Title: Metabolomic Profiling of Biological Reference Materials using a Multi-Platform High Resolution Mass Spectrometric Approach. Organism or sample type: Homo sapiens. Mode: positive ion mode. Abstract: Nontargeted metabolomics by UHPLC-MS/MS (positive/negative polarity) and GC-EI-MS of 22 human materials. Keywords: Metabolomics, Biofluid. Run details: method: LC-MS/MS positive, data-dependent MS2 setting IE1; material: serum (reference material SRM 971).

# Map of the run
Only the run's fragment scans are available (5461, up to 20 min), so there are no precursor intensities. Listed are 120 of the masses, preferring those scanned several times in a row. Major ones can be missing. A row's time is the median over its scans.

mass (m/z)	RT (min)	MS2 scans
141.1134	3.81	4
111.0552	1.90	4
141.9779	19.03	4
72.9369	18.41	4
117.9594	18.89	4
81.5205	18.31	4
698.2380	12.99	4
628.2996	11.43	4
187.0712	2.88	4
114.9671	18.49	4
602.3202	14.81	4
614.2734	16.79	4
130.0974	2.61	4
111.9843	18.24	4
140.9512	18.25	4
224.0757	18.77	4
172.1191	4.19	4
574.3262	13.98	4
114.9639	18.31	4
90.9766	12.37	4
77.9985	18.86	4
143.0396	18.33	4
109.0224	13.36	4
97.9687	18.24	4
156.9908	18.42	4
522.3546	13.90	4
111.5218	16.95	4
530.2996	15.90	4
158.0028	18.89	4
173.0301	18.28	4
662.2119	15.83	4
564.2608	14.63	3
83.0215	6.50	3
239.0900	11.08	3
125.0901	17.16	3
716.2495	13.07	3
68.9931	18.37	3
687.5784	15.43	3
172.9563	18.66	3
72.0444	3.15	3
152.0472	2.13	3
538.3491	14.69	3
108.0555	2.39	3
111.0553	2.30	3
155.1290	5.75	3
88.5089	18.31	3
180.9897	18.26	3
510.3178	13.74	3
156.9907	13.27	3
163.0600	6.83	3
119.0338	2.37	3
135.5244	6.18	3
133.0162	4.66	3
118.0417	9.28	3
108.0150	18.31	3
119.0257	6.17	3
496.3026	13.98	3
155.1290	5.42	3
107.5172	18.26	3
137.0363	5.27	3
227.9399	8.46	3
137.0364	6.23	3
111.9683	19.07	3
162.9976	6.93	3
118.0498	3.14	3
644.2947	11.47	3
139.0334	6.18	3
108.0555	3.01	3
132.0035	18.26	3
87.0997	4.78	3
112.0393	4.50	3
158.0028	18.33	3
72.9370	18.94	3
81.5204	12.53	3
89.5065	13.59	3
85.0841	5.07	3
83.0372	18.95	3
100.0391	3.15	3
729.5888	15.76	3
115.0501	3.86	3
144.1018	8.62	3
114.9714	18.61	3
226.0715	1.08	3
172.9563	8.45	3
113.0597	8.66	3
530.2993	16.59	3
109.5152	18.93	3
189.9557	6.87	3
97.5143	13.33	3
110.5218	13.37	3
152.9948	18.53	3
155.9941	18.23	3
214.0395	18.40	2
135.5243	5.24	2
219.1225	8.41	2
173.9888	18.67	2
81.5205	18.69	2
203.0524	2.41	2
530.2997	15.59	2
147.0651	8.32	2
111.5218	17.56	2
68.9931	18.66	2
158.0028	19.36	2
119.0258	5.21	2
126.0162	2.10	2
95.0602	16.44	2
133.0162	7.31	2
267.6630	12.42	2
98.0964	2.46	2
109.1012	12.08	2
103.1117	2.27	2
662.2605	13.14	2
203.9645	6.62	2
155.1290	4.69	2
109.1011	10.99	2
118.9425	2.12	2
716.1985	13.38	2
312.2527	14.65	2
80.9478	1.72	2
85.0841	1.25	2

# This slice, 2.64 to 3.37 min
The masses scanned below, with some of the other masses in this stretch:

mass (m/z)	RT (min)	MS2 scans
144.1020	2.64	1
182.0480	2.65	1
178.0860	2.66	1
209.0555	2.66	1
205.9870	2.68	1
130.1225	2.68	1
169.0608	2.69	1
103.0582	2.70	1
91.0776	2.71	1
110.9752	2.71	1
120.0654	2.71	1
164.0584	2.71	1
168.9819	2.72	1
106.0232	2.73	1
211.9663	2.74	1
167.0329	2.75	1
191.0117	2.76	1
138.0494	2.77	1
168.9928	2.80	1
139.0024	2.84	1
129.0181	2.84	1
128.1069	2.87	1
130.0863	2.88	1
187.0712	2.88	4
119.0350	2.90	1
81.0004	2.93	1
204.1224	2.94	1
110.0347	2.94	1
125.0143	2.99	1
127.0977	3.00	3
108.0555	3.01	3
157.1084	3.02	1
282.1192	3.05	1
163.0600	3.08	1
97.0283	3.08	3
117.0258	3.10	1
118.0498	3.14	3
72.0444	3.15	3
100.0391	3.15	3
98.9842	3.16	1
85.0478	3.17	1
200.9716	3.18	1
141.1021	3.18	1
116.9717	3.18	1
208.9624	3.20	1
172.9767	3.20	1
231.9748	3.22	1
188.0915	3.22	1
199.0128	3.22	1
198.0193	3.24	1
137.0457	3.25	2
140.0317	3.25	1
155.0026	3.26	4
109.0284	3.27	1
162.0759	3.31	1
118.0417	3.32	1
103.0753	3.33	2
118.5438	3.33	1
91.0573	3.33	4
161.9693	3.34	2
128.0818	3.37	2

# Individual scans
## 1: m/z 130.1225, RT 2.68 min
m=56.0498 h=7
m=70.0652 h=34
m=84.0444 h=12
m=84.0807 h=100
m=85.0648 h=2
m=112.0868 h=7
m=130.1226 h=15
C7H16NO+; most likely C7H15NO as [M+H]+. No structure assigned. Confidence 0.93.
Annotated peaks:
- 56.0498 C3H6N+
- 70.0652 C4H8N+
- 84.0807 C5H10N+
- 130.1226 C7H16NO+ precursor

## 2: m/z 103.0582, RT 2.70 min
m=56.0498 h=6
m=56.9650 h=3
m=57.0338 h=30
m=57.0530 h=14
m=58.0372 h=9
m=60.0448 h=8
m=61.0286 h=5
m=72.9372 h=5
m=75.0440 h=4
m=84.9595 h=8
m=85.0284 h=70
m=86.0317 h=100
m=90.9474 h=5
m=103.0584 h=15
Ion formula C4H8NO2+; adduct and structure open. What was isolated is the M+1 isotope of that ion.

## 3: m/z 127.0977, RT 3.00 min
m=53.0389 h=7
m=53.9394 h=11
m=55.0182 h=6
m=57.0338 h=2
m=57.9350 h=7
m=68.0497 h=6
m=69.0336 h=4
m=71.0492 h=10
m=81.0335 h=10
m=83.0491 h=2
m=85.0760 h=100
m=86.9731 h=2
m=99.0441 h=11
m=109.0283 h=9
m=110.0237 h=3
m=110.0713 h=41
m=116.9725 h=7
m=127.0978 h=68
C5H11N4+; most likely C5H10N4 as [M+H]+. No structure assigned. Confidence 0.91.
Ranked candidates for C5H10N4 [M+H]+:
- 2-(3-cyanopropyl)guanidine, N#CCCCN=C(N)N 0.32
- N=C(N)N1CCCC1=N (in silico) 0.06
- 5-methyl-4,5-dihydropyrimidine-2,6-diamine, CC1CN=C(N)N=C1N 0.04
- other 0.58
Annotated peaks:
- 68.0497 C4H6N+
- 85.0760 C4H9N2+
- 110.0713 C5H8N3+
- 127.0978 C5H11N4+ precursor

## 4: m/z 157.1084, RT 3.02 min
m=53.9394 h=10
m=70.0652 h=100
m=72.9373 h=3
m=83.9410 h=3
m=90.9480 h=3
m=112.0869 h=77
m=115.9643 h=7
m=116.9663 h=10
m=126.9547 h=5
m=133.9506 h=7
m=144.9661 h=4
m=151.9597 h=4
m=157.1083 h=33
Ion formula C6H13N4O+; adduct and structure open. Confidence 0.94. Class: Carboxylic acids and derivatives.
Annotated peaks:
- 70.0652 C4H8N+
- 112.0869 C5H10N3+
- 157.1083 C6H13N4O+ precursor

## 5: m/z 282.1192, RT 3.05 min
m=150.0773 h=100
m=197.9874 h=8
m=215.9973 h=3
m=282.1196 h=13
Ion formula C11H16N5O4+; adduct and structure open. Confidence 1.00.
Annotated peaks:
- 150.0773 C6H8N5+
- 282.1196 C11H16N5O4+ precursor

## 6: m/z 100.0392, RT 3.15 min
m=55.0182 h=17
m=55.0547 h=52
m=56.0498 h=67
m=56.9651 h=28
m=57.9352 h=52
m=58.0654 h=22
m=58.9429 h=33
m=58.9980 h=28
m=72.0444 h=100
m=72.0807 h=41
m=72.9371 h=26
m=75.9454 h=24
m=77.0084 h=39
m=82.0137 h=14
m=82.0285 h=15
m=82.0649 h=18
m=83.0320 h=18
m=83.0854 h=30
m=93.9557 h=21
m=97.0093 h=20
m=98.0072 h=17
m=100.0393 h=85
Ion formula C4H6NO2+; adduct and structure open.

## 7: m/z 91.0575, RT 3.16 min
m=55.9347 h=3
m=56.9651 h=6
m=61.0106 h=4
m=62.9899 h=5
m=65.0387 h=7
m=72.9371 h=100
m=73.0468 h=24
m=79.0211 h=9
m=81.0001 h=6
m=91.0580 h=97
Losses from the precursor: H2O to 73.0468.

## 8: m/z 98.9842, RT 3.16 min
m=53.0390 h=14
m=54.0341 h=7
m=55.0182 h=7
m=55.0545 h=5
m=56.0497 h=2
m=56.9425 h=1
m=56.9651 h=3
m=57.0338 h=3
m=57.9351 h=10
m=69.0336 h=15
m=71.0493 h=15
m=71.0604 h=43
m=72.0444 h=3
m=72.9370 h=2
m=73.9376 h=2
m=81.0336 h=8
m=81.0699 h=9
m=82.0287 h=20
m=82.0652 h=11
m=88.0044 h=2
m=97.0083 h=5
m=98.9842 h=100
No annotation.

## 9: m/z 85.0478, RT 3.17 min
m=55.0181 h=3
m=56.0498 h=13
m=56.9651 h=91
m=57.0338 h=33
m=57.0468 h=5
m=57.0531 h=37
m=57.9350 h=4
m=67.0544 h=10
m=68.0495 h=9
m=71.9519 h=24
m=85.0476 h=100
Losses from the precursor: CO to 57.0531.

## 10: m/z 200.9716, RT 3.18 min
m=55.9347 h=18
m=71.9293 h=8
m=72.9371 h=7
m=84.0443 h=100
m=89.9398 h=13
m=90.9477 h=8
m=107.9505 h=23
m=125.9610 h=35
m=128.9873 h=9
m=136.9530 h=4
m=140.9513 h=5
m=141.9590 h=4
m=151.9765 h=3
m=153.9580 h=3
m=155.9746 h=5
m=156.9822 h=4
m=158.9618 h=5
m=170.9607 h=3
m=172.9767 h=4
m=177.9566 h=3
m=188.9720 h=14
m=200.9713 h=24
Reads as inorganic or metal-containing ion. Confidence 0.80.

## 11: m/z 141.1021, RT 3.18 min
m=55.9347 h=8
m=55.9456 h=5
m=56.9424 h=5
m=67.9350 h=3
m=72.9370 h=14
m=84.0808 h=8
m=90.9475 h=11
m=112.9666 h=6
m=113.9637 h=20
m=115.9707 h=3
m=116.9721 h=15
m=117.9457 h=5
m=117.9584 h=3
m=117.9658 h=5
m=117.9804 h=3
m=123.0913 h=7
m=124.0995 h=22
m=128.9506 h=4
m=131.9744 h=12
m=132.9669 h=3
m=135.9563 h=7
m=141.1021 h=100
Tentative composition C7H13N2O+.

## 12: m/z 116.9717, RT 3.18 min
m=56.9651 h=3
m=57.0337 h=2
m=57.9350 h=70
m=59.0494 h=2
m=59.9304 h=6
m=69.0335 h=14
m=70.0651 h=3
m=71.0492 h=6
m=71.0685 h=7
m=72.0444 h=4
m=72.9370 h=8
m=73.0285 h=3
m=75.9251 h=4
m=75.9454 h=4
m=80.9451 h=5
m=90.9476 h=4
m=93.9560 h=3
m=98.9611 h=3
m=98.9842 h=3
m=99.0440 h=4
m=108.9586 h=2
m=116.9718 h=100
Reads as inorganic or metal-containing ion. Confidence 0.80.

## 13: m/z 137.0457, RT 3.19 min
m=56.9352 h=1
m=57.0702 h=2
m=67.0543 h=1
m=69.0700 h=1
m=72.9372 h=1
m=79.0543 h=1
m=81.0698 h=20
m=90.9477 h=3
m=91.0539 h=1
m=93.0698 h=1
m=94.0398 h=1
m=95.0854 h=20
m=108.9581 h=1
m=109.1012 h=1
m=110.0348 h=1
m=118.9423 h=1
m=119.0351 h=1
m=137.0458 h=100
C5H5N4O+; most likely C5H4N4O as [M+H]+. No structure assigned.

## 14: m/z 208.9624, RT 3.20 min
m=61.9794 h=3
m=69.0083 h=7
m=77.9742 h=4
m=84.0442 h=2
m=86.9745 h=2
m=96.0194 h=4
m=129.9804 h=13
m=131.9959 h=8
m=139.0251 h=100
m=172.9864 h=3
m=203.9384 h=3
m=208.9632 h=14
C4H3Cl2N4O2+; most likely C4H2Cl2N4O2 as [M+H]+. No structure assigned. Confidence 0.83.
Ranked candidates for C4H2Cl2N4O2 [M+H]+:
- 4,6-dichloro-1,6a-dihydroimidazo[4,5-d]imidazole-2,5-dione, O=C1N=C2C(N1)N(Cl)C(=O)N2Cl 0.47
- other 0.53
Annotated peaks:
- 69.0083 C2HN2O+
- 77.9742 CHClNO+
- 129.9804 C3HClN3O+
- 131.9959 C3H3ClN3O+
- 139.0251 C4H3N4O2+
- 208.9632 C4H3Cl2N4O2+ precursor

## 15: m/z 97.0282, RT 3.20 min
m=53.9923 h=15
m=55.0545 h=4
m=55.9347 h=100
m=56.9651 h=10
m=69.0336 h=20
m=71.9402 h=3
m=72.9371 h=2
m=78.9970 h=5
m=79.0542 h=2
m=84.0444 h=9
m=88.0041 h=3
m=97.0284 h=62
Tentative composition C5H5O2+.

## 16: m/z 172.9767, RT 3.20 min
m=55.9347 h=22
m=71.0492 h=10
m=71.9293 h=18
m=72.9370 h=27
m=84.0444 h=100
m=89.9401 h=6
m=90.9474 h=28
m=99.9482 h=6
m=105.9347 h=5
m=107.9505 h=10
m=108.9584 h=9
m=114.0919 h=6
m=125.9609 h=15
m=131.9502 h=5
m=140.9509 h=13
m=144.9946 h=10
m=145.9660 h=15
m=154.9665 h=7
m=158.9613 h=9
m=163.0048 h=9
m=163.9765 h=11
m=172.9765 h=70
Reads as inorganic or metal-containing ion. Confidence 0.80.

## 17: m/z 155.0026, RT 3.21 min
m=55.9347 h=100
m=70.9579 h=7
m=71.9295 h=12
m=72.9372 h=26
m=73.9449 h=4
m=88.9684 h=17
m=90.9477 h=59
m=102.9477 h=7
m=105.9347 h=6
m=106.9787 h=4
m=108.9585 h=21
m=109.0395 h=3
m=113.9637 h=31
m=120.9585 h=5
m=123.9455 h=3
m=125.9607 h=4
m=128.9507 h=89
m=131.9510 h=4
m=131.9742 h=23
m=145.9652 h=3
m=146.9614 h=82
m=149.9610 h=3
Reads as inorganic or metal-containing ion. Confidence 0.80.

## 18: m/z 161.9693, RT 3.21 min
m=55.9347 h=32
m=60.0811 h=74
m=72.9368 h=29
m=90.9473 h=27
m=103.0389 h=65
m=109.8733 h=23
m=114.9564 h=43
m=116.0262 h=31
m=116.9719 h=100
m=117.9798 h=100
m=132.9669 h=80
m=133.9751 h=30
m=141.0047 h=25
Reads as inorganic or metal-containing ion. Confidence 0.65.

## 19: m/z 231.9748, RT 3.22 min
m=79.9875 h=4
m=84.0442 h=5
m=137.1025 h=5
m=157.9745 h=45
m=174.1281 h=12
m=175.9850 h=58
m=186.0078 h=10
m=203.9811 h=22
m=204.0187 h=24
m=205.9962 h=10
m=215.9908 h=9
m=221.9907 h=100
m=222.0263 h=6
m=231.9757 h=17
Losses from the precursor: CO to 203.9811, C2H2O3 to 157.9745.

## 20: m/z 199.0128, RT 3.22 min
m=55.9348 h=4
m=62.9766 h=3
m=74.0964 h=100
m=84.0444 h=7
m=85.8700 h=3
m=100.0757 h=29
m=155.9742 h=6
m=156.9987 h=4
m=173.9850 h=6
Not annotated.

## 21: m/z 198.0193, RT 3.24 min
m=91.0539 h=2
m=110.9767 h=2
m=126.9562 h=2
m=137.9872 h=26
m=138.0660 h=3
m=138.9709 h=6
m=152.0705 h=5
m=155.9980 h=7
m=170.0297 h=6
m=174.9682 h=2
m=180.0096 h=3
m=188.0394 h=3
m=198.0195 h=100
Tentative composition C5H10Cl2N3O+. Confidence 0.58.
Annotated peaks:
- 110.9767 C3H5Cl2+
- 137.9872 C4H6Cl2N+
- 138.9709 C4H5Cl2O+
- 155.9980 C4H8Cl2NO+
- 180.0096 C5H8Cl2N3+
- 198.0195 C5H10Cl2N3O+ precursor

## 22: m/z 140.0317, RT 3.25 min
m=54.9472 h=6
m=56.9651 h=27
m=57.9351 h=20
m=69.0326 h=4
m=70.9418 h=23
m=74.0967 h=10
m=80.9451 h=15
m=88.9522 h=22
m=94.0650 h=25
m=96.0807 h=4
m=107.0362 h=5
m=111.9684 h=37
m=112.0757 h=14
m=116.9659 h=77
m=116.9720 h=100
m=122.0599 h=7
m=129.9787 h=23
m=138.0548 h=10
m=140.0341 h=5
Tentative composition C4H7NNaO3+. Another ion of the same compound would help confirm this. Much of the strong signal is not assigned to this ion.

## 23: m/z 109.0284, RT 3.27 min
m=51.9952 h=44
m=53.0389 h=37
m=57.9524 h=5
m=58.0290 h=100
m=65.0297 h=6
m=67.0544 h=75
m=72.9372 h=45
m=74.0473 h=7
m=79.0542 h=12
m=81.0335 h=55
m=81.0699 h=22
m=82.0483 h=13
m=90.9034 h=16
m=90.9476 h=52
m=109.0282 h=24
Ion formula C6H5O2+; adduct and structure open. A better scan would help confirm this. Much of the strong signal is not assigned to this ion.

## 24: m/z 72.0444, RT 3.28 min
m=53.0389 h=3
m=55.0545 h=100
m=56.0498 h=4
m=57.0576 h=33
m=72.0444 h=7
Tentative composition C3H6NO+. Much of the strong signal is not assigned to this ion.

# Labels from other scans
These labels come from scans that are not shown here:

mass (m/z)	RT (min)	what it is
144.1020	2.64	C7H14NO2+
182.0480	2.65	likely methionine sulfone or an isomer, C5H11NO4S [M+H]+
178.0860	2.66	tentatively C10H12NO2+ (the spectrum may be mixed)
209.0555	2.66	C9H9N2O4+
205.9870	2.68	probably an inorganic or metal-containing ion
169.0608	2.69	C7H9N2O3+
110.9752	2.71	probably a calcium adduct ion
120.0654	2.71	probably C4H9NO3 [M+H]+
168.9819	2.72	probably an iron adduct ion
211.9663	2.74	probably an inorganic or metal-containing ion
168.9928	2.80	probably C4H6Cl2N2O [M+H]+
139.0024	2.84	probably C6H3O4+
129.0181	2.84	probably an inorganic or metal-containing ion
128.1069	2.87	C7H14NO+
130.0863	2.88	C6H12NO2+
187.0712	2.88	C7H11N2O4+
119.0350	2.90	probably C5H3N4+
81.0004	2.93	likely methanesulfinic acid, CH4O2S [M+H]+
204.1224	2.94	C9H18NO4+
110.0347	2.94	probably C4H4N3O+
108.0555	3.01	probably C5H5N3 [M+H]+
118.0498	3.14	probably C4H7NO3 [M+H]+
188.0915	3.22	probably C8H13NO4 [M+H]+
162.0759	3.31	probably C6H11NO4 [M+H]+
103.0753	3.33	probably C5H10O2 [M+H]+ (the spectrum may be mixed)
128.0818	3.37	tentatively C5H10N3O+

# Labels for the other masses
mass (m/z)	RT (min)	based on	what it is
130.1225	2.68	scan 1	probably C7H15NO [M+H]+
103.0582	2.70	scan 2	perhaps an isotope peak of C4H8NO2+
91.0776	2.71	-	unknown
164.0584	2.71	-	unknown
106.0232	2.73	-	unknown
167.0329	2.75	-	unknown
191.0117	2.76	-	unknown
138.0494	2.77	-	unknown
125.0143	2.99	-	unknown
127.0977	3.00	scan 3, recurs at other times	probably C5H10N4 [M+H]+ (perhaps background, or a peak's tail)
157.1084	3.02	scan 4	C6H13N4O+
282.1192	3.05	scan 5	C11H16N5O4+
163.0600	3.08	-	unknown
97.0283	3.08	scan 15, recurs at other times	tentatively C5H5O2+ (perhaps background, or a peak's tail)
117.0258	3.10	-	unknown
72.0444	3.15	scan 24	tentatively C3H6NO+ (the spectrum may be mixed)
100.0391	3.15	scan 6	probably C4H6NO2+
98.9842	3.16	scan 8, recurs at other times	unknown (perhaps background, or a peak's tail)
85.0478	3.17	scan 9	unknown
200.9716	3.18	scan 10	probably an inorganic or metal-containing ion
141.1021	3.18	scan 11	tentatively C7H13N2O+
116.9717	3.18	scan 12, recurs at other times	probably an inorganic or metal-containing ion (perhaps background, or a peak's tail)
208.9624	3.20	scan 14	probably C4H2Cl2N4O2 [M+H]+
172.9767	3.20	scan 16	probably an inorganic or metal-containing ion
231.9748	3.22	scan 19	unknown
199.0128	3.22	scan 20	unknown
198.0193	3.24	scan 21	tentatively C5H10Cl2N3O+
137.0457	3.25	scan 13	probably C5H4N4O [M+H]+
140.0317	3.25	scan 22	tentatively C4H7NNaO3+ (the spectrum may be mixed)
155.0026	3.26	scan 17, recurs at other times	probably an inorganic or metal-containing ion (perhaps background, or a peak's tail)
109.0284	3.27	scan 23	probably C6H5O2+ (the spectrum may be mixed)
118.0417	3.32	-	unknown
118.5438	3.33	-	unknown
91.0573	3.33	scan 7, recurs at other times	unknown (perhaps background, or a peak's tail)
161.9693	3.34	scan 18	probably an inorganic or metal-containing ion